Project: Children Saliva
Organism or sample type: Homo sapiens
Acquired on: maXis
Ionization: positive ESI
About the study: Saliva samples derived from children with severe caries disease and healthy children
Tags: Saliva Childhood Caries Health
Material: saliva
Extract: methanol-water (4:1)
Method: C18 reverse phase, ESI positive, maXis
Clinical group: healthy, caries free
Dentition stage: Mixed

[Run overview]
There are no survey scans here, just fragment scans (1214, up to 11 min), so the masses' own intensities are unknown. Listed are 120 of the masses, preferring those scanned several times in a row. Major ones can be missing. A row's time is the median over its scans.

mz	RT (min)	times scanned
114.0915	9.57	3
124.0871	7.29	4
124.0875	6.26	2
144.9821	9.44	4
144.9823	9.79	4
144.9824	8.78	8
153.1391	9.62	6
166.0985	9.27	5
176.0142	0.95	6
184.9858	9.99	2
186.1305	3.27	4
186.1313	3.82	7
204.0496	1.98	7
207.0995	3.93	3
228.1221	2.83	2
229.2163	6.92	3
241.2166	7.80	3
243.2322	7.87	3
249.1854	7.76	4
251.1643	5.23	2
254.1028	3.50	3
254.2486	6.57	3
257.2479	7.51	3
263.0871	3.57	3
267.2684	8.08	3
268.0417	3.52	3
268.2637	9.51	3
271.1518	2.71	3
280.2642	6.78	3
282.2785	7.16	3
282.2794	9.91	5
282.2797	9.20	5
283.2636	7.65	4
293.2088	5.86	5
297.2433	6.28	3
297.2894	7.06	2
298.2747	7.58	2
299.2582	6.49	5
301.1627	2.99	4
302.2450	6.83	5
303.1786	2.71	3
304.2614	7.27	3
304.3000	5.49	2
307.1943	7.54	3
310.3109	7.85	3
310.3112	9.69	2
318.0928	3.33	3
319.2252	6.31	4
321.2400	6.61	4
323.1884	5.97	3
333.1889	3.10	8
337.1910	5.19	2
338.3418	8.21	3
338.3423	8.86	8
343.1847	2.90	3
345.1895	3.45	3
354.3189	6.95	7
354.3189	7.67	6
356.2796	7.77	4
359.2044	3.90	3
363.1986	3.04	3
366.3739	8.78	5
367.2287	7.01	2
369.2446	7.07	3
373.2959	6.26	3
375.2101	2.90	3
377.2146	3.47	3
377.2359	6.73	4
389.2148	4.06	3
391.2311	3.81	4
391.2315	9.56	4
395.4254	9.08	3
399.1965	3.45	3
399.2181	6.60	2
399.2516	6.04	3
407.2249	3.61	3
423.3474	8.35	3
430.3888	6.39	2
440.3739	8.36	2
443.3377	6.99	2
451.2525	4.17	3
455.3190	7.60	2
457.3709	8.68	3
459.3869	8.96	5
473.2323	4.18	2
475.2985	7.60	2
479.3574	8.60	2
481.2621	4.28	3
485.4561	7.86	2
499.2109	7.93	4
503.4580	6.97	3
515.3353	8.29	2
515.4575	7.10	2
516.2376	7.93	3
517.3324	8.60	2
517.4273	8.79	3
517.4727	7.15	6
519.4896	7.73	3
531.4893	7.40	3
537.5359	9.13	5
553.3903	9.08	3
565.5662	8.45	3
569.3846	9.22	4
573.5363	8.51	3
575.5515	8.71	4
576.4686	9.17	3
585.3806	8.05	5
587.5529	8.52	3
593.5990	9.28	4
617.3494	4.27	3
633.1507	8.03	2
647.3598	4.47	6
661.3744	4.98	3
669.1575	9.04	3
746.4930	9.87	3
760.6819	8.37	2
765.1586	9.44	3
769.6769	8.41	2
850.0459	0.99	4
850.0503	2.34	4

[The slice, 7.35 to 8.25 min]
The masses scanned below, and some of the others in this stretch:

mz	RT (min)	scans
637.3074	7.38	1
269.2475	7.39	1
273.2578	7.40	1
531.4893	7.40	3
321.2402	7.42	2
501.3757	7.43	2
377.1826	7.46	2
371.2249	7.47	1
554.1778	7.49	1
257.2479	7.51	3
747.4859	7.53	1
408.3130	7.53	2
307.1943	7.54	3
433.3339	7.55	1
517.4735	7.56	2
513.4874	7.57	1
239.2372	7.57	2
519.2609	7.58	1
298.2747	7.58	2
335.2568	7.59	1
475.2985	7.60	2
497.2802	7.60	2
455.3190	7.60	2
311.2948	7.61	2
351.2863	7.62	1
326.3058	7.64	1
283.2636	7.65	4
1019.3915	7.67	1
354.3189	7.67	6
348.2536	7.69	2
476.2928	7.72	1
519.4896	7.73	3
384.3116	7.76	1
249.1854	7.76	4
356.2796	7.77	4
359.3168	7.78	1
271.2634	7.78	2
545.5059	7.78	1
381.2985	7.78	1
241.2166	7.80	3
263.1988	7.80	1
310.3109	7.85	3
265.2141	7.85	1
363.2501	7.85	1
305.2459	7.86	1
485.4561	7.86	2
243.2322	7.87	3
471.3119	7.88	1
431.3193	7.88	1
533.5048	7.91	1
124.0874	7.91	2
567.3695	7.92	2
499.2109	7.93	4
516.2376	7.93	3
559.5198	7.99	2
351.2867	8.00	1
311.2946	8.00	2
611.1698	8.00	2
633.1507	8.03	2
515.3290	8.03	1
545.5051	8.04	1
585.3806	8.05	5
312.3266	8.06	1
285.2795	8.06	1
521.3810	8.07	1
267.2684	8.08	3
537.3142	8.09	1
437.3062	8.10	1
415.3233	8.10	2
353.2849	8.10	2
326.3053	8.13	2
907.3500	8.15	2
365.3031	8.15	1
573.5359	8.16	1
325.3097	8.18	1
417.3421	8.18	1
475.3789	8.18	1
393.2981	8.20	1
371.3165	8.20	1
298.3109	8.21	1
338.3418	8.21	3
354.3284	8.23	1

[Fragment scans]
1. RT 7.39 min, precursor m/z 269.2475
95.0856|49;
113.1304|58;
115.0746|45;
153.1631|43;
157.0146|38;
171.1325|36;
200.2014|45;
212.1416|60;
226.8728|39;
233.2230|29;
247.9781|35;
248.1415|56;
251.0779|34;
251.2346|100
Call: Best ion formula, uncertain: C17H33O2+.

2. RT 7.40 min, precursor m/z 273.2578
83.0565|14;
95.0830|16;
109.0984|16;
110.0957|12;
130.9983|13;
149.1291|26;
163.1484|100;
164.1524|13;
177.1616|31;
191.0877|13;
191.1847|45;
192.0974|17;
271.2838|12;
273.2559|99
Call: Composition C20H33+; not identified further. Some main peaks are unassigned, so the spectrum may be mixed.

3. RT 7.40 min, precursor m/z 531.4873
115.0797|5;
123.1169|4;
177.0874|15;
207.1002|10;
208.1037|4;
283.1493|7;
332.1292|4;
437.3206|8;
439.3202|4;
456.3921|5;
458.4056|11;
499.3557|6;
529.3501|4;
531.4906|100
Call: Best ion formula, uncertain: C34H63N2O2+. A better scan would help confirm this.

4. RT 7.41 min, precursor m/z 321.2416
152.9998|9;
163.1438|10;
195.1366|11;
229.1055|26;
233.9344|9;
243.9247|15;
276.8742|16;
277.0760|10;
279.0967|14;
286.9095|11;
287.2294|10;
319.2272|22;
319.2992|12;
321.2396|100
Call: Best ion formula, uncertain: C18H34NaO3+. Another ion of the same compound would help confirm this.

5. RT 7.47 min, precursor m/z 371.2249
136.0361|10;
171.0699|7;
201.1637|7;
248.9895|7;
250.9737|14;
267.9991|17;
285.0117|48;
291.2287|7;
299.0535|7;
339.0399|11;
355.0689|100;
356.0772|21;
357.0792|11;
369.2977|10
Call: Best ion formula, uncertain: C23H31O4+. A better scan would help confirm this. Some main peaks are unassigned, so the spectrum may be mixed.

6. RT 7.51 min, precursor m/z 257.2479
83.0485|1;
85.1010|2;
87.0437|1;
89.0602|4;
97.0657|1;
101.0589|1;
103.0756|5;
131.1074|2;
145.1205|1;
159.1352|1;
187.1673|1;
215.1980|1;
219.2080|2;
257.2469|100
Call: Tentatively Palmitic acid, CCCCCCCCCCCCCCCC(=O)O or a related isomer (C16H32O2, [M+H]+). (p = 0.52). Likely class: Fatty Acyls.
Ranked candidates for C16H32O2 [M+H]+:
  Palmitic acid, CCCCCCCCCCCCCCCC(=O)O, p=0.27
  other, p=0.73
Fragment ions:
  83.0485: C5H7O+
  85.1010: C6H13+
  87.0437: C4H7O2+
  97.0657: C6H9O+
  101.0589: C5H9O2+
  103.0756: C5H11O2+
  131.1074: C7H15O2+
  257.2469: precursor

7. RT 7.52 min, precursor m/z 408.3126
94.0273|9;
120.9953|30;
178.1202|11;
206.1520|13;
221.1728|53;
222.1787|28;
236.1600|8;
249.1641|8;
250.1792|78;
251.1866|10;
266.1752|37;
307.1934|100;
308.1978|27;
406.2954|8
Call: Best ion formula, uncertain: C24H42NO4+. A better scan would help confirm this.

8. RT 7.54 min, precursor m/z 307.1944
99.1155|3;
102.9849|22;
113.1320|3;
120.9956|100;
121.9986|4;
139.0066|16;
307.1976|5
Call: Likely formula C15H30O4S ([M+H]+, ion C15H31O4S+). (p = 0.97). Likely class: Sulfonyls.
Fragment ions:
  102.9849: C3H3O2S+
  120.9956: C3H5O3S+
  139.0066: C3H7O4S+

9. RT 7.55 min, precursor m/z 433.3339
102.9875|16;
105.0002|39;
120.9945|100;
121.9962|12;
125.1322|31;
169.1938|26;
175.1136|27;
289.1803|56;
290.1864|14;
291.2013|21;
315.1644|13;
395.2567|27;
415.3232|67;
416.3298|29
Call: Losses from the precursor: H2O to 415.3232. Small ions: 169.1938 C12H25+, 125.1322 C9H17+. No confident formula. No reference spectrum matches.

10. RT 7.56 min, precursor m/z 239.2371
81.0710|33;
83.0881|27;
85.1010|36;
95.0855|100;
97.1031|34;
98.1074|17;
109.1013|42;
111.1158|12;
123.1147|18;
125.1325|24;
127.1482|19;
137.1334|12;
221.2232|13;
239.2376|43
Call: Likely formula C16H32O2 ([M+H-H2O]+, ion C16H31O+). (p = 0.89). Likely class: Fatty Acyls. A better scan would help confirm this.
Fragment ions:
  85.1010: C6H13+
  95.0855: C7H11+
  109.1013: C8H13+
  111.1158: C8H15+
  125.1325: C9H17+
  127.1482: C9H19+
  137.1334: C10H17+
  239.2376: precursor

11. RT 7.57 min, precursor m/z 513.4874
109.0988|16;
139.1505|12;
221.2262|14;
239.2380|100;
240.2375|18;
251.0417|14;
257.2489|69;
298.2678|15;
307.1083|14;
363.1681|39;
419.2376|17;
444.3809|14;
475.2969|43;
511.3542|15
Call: Elutes with scan 6, and together they fit one molecule, C16H32O2, as [M+H]+ there and [2M+H]+ here. So this ion is probably C32H65O4+.

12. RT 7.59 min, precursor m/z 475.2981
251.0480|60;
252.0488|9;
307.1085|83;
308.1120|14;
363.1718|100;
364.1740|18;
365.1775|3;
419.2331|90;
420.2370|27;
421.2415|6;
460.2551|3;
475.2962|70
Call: Likely formula C28H43O4P ([M+H]+, ion C28H44O4P+). (p = 0.96). Likely class: Organic phosphoric acids and derivatives.
Ranked candidates for C28H43O4P [M+H]+:
  bis(2,4-ditert-butylphenyl) hydrogen phosphate, CC(C)(C)c1ccc(OP(=O)(O)Oc2ccc(C(C)(C)C)cc2C(C)(C)C)c(C(C)(C)C)c1, p=0.48
  other, p=0.52
Fragment ions:
  307.1085: C16H20O4P+
  363.1718: C20H28O4P+
  419.2331: C24H36O4P+
  475.2962: precursor

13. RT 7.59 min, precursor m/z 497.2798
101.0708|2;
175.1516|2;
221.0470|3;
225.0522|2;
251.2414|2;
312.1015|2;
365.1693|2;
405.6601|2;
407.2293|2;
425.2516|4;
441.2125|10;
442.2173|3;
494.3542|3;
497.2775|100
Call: Appears at about the same time as scan 12, and the two masses fit one molecule, C28H43O4P, as [M+H]+ there and [M+Na]+ here. That would make the ion C28H43NaO4P+.

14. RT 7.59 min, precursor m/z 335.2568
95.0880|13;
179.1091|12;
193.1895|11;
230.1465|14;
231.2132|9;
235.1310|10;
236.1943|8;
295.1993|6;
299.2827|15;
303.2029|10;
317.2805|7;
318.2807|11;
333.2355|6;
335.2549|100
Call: Best ion formula, uncertain: C19H36NaO3+. Another ion of the same compound would help confirm this.

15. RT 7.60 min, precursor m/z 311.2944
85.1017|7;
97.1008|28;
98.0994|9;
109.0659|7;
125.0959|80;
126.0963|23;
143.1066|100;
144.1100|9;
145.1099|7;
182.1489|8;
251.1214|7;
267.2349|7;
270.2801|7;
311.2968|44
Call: Likely formula C20H38O2 ([M+H]+, ion C20H39O2+). A better scan would help confirm this. (p = 0.75).
Fragment ions:
  85.1017: C6H13+
  97.1008: C7H13+
  125.0959: C8H13O+
  143.1066: C8H15O2+
  311.2968: precursor

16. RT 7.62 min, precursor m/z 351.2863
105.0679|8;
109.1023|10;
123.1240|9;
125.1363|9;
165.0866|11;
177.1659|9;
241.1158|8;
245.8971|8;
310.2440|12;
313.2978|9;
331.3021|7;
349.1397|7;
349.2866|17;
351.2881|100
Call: Best ion formula, uncertain: C20H40NaO3+. Another ion of the same compound would help confirm this.

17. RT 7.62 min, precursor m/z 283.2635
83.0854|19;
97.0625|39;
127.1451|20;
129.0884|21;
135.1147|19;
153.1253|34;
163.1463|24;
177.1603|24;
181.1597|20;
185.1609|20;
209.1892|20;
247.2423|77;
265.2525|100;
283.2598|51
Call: Losses from the precursor: H2O to 265.2525, 2 H2O to 247.2423. Small ions: 83.0854 C6H11+. No confident formula. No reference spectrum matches.

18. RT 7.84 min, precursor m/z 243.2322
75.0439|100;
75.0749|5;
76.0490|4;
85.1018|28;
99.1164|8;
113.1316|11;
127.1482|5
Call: Composition C15H31O2+; not identified further. (p = 1.00).
Ranked candidates for C15H30O2 [M+H]+:
  Dodecyl propionate, CCCCCCCCCCCCOC(=O)CC, p=0.29
  other, p=0.71
Fragment ions:
  75.0439: C3H7O2+
  85.1018: C6H13+
  99.1164: C7H15+
  113.1316: C8H17+
  127.1482: C9H19+

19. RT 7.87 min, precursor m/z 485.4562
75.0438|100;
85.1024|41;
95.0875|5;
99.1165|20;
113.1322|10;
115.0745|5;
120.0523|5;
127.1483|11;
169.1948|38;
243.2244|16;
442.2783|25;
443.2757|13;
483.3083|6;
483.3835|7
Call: Composition C30H61O4+; not identified further. (p = 0.99).
Ranked candidates for C15H30O2 [2M+H]+:
  Dodecyl propionate, CCCCCCCCCCCCOC(=O)CC, p=0.23
  2,5,7,7-tetramethyloctyl propanoate, CCC(=O)OCC(C)CCC(C)CC(C)(C)C, p=0.06
  CCCCCC(CCCCC)COC(=O)CC (in silico), p=0.03
  2-butyloctyl propanoate, CCCCCCC(CCCC)COC(=O)CC (in silico), p=0.03
  other, p=0.65
Fragment ions:
  75.0438: C3H7O2+
  99.1165: C7H15+
  113.1322: C8H17+
  115.0745: C6H11O2+
  127.1483: C9H19+
  169.1948: C12H25+

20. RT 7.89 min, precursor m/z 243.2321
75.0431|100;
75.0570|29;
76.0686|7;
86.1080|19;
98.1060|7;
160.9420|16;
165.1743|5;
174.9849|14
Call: Likely formula C15H30O2 ([M+H]+, ion C15H31O2+). (p = 0.95).
Ranked candidates for C15H30O2 [M+H]+:
  Dodecyl propionate, CCCCCCCCCCCCOC(=O)CC, p=0.46
  10-methylundecyl propanoate, CCC(=O)OCCCCCCCCCC(C)C, p=0.05
  other, p=0.49
Fragment ions:
  75.0431: C3H7O2+

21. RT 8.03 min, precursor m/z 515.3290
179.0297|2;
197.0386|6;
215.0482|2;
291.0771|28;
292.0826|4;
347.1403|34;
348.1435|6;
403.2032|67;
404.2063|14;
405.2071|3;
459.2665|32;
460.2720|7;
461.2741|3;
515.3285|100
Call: Likely formula C31H47O4P ([M+H]+, ion C31H48O4P+). (p = 0.88).
Ranked candidates for C31H47O4P [M+H]+:
  CC(=O)CP(=O)(Oc1ccc(C(C)(C)C)cc1C(C)(C)C)Oc1ccc(C(C)(C)C)cc1C(C)(C)C (in silico), p=0.06
  CC(C)(C)c1cc2c(c(C(C)(C)C)c1)OP(=O)(O)Oc1c(cc(C(C)(C)C)cc1C(C)(C)C)CCC2, p=0.06
  other, p=0.88
Fragment ions:
  291.0771: C15H16O4P+
  347.1403: C19H24O4P+
  403.2032: C23H32O4P+
  459.2665: C27H40O4P+
  515.3285: precursor

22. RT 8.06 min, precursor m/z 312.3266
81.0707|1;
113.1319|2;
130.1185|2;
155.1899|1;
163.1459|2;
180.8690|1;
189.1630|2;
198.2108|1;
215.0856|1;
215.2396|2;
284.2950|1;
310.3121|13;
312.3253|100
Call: Best ion formula, uncertain: C20H42NO+.

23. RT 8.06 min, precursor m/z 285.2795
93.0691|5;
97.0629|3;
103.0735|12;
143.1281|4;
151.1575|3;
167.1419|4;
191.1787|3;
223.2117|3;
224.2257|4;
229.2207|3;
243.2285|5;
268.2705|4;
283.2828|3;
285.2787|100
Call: Best ion formula, uncertain: C18H37O2+.

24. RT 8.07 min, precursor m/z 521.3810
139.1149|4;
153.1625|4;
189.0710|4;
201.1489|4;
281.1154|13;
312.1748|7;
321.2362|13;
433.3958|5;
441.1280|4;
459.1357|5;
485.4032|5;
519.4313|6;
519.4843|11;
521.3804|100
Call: Losses from the precursor: HCl to 485.4032. Small ions: 153.1625 C11H21+. No confident formula. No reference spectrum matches.

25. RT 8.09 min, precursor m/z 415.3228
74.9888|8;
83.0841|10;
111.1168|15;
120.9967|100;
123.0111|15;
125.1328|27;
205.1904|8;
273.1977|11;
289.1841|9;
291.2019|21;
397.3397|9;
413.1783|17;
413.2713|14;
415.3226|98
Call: Best ion formula, uncertain: C27H43O3+. A better scan would help confirm this. Some main peaks are unassigned, so the spectrum may be mixed.

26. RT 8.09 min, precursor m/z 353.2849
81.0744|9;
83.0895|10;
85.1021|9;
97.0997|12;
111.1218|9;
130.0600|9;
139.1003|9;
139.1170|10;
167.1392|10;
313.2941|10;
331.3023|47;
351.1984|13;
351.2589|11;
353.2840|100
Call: Small ions: 85.1021 C6H13+. No confident formula. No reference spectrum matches.

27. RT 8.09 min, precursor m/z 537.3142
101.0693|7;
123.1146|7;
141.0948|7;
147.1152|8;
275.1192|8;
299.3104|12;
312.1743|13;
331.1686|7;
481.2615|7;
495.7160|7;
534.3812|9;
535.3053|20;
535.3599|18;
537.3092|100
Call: Elutes with scan 21, and the two masses fit one molecule, C31H47O4P, as [M+H]+ there and [M+Na]+ here. That would make the ion C31H47NaO4P+.

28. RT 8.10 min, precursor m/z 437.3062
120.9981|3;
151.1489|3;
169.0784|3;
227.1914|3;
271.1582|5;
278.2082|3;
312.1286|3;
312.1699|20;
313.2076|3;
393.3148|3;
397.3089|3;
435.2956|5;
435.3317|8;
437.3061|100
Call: Best ion formula, uncertain: C29H41O3+.

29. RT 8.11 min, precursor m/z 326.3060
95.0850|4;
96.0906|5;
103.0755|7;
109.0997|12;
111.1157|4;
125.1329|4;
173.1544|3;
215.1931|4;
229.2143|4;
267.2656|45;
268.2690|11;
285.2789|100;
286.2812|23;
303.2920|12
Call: Composition C20H40NO2+; not identified further.

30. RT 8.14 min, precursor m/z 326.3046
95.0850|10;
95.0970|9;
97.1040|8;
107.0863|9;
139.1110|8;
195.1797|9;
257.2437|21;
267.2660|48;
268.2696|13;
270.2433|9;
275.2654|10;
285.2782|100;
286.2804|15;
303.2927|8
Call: Composition C20H40NO2+; not identified further. (p = 0.91).
Fragment ions:
  95.0850: C7H11+
  107.0863: C8H11+
  139.1110: C9H15O+
  270.2433: C16H32NO2+
  285.2782: C18H37O2+

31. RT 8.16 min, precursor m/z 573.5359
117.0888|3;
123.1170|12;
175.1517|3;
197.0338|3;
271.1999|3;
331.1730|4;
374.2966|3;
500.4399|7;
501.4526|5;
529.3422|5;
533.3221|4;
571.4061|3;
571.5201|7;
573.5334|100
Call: Small ions: 123.1170 C9H15+. No confident formula. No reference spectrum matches.

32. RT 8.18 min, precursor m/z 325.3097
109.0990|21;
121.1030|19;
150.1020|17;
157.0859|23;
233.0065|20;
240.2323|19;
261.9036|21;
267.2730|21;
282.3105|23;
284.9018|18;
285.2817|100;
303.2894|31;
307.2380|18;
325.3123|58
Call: Best ion formula, uncertain: C21H41O2+. Some main peaks are unassigned, so the spectrum may be mixed.

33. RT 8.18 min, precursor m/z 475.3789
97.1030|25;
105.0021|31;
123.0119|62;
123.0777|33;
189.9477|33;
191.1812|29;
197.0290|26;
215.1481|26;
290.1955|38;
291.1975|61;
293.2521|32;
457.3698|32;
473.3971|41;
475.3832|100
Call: Losses from the precursor: H2O to 457.3698. No confident formula. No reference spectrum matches.

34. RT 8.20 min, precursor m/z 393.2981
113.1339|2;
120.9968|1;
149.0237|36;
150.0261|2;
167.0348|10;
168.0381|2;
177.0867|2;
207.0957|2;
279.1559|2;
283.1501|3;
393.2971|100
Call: Best ion formula, uncertain: C24H41O4+. Possibly formed in the source. (p = 0.74).
Fragment ions:
  149.0237: C8H5O3+
  167.0348: C8H7O4+
  393.2971: precursor

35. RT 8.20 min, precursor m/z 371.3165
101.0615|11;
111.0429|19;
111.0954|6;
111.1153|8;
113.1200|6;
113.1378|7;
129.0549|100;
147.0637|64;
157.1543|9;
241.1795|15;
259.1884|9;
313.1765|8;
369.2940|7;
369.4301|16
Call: Composition C22H43O4+; not identified further. A better scan would help confirm this. (p = 0.97).
Fragment ions:
  111.0429: C6H7O2+
  129.0549: C6H9O3+
  241.1795: C14H25O3+
  259.1884: C14H27O4+

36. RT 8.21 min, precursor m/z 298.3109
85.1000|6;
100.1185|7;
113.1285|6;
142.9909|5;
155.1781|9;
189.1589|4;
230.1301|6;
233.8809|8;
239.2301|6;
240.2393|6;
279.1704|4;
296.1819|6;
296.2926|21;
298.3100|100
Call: Composition C19H40NO+; not identified further.

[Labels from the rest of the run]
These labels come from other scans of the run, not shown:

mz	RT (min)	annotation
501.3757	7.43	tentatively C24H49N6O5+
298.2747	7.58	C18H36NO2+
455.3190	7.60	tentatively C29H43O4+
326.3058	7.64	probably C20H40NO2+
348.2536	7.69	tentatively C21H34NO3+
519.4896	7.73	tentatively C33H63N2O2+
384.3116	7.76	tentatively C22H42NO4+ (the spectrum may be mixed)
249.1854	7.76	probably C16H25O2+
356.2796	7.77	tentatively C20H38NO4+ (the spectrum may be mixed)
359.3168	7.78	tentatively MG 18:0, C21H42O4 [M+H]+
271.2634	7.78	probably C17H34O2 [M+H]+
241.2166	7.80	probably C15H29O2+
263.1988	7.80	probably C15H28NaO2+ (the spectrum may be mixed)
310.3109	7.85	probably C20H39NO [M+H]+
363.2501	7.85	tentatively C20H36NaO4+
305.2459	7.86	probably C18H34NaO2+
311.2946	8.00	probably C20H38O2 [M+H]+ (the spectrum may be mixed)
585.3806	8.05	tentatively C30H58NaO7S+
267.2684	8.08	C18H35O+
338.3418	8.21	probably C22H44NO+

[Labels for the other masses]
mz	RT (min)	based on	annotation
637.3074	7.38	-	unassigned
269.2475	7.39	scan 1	tentatively C17H33O2+
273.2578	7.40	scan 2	probably C20H33+ (the spectrum may be mixed)
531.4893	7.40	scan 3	tentatively C34H63N2O2+
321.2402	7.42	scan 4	tentatively C18H34NaO3+
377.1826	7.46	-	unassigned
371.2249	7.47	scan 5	tentatively C23H31O4+ (the spectrum may be mixed)
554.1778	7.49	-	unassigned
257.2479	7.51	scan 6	tentatively Palmitic acid or an isomer, C16H32O2 [M+H]+
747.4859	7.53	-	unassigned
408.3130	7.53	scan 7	tentatively C24H42NO4+
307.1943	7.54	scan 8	probably C15H30O4S [M+H]+
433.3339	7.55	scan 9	unassigned
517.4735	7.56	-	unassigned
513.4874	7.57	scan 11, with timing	probably [2M+H]+ of the molecule that gives 257.2479 (tentatively Palmitic acid or an isomer)
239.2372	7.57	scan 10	probably C16H32O2 [M+H-H2O]+
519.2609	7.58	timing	probably [M+2Na-H]+ of the molecule that gives 475.2985 (C28H43O4P)
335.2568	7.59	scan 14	tentatively C19H36NaO3+
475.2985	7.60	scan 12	probably C28H43O4P [M+H]+
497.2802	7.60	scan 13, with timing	probably [M+Na]+ of the molecule that gives 475.2985 (C28H43O4P)
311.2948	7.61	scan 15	probably C20H38O2 [M+H]+
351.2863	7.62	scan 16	tentatively C20H40NaO3+
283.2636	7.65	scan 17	unassigned
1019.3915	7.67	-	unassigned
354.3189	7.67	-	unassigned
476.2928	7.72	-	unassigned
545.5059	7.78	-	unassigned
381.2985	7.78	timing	probably [M+Na]+ of the molecule that gives 359.3168 (tentatively MG 18:0)
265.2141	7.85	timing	probably [M+Na]+ of the molecule that gives 243.2322 (C15H30O2)
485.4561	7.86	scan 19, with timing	probably [2M+H]+ of the molecule that gives 243.2322 (C15H30O2)
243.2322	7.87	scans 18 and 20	probably C15H30O2 [M+H]+
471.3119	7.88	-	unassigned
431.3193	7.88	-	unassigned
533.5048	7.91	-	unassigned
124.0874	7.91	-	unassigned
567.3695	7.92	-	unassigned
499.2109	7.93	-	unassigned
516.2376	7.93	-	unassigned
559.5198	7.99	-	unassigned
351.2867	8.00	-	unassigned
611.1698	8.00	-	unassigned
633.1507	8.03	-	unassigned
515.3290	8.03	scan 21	probably C31H47O4P [M+H]+
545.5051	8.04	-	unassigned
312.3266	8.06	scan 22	tentatively C20H42NO+
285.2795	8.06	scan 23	tentatively C18H37O2+
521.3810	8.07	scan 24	unassigned
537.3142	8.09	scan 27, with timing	probably [M+Na]+ of the molecule that gives 515.3290 (C31H47O4P)
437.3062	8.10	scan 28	tentatively C29H41O3+
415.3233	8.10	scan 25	tentatively C27H43O3+ (the spectrum may be mixed)
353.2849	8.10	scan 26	unassigned
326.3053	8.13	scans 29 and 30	probably C20H40NO2+
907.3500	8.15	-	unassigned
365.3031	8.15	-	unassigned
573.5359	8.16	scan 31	unassigned
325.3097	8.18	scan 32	tentatively C21H41O2+ (the spectrum may be mixed)
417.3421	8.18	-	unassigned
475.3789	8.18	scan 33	unassigned
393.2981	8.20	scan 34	tentatively C24H41O4+
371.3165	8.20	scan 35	probably C22H43O4+
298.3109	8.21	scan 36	probably C19H40NO+
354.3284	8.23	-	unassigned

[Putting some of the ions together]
- At 7.51 min, 2 masses probably come from one molecule, tentatively Palmitic acid or an isomer (C16H32O2): 257.2479 [M+H]+ and 513.4874 [2M+H]+.
- At 7.60 min, 3 masses probably come from one molecule, C28H43O4P: 475.2985 [M+H]+, 497.2802 [M+Na]+ and 519.2609 [M+2Na-H]+.
- At 7.78 min, 2 masses probably come from one molecule, tentatively MG 18:0 (C21H42O4): 359.3168 [M+H]+ and 381.2985 [M+Na]+.
- At 7.87 min, 3 masses probably come from one molecule, C15H30O2: 243.2322 [M+H]+, 265.2141 [M+Na]+ and 485.4561 [2M+H]+.
- At 8.03 min, 2 masses probably come from one molecule, C31H47O4P: 515.3290 [M+H]+ and 537.3142 [M+Na]+.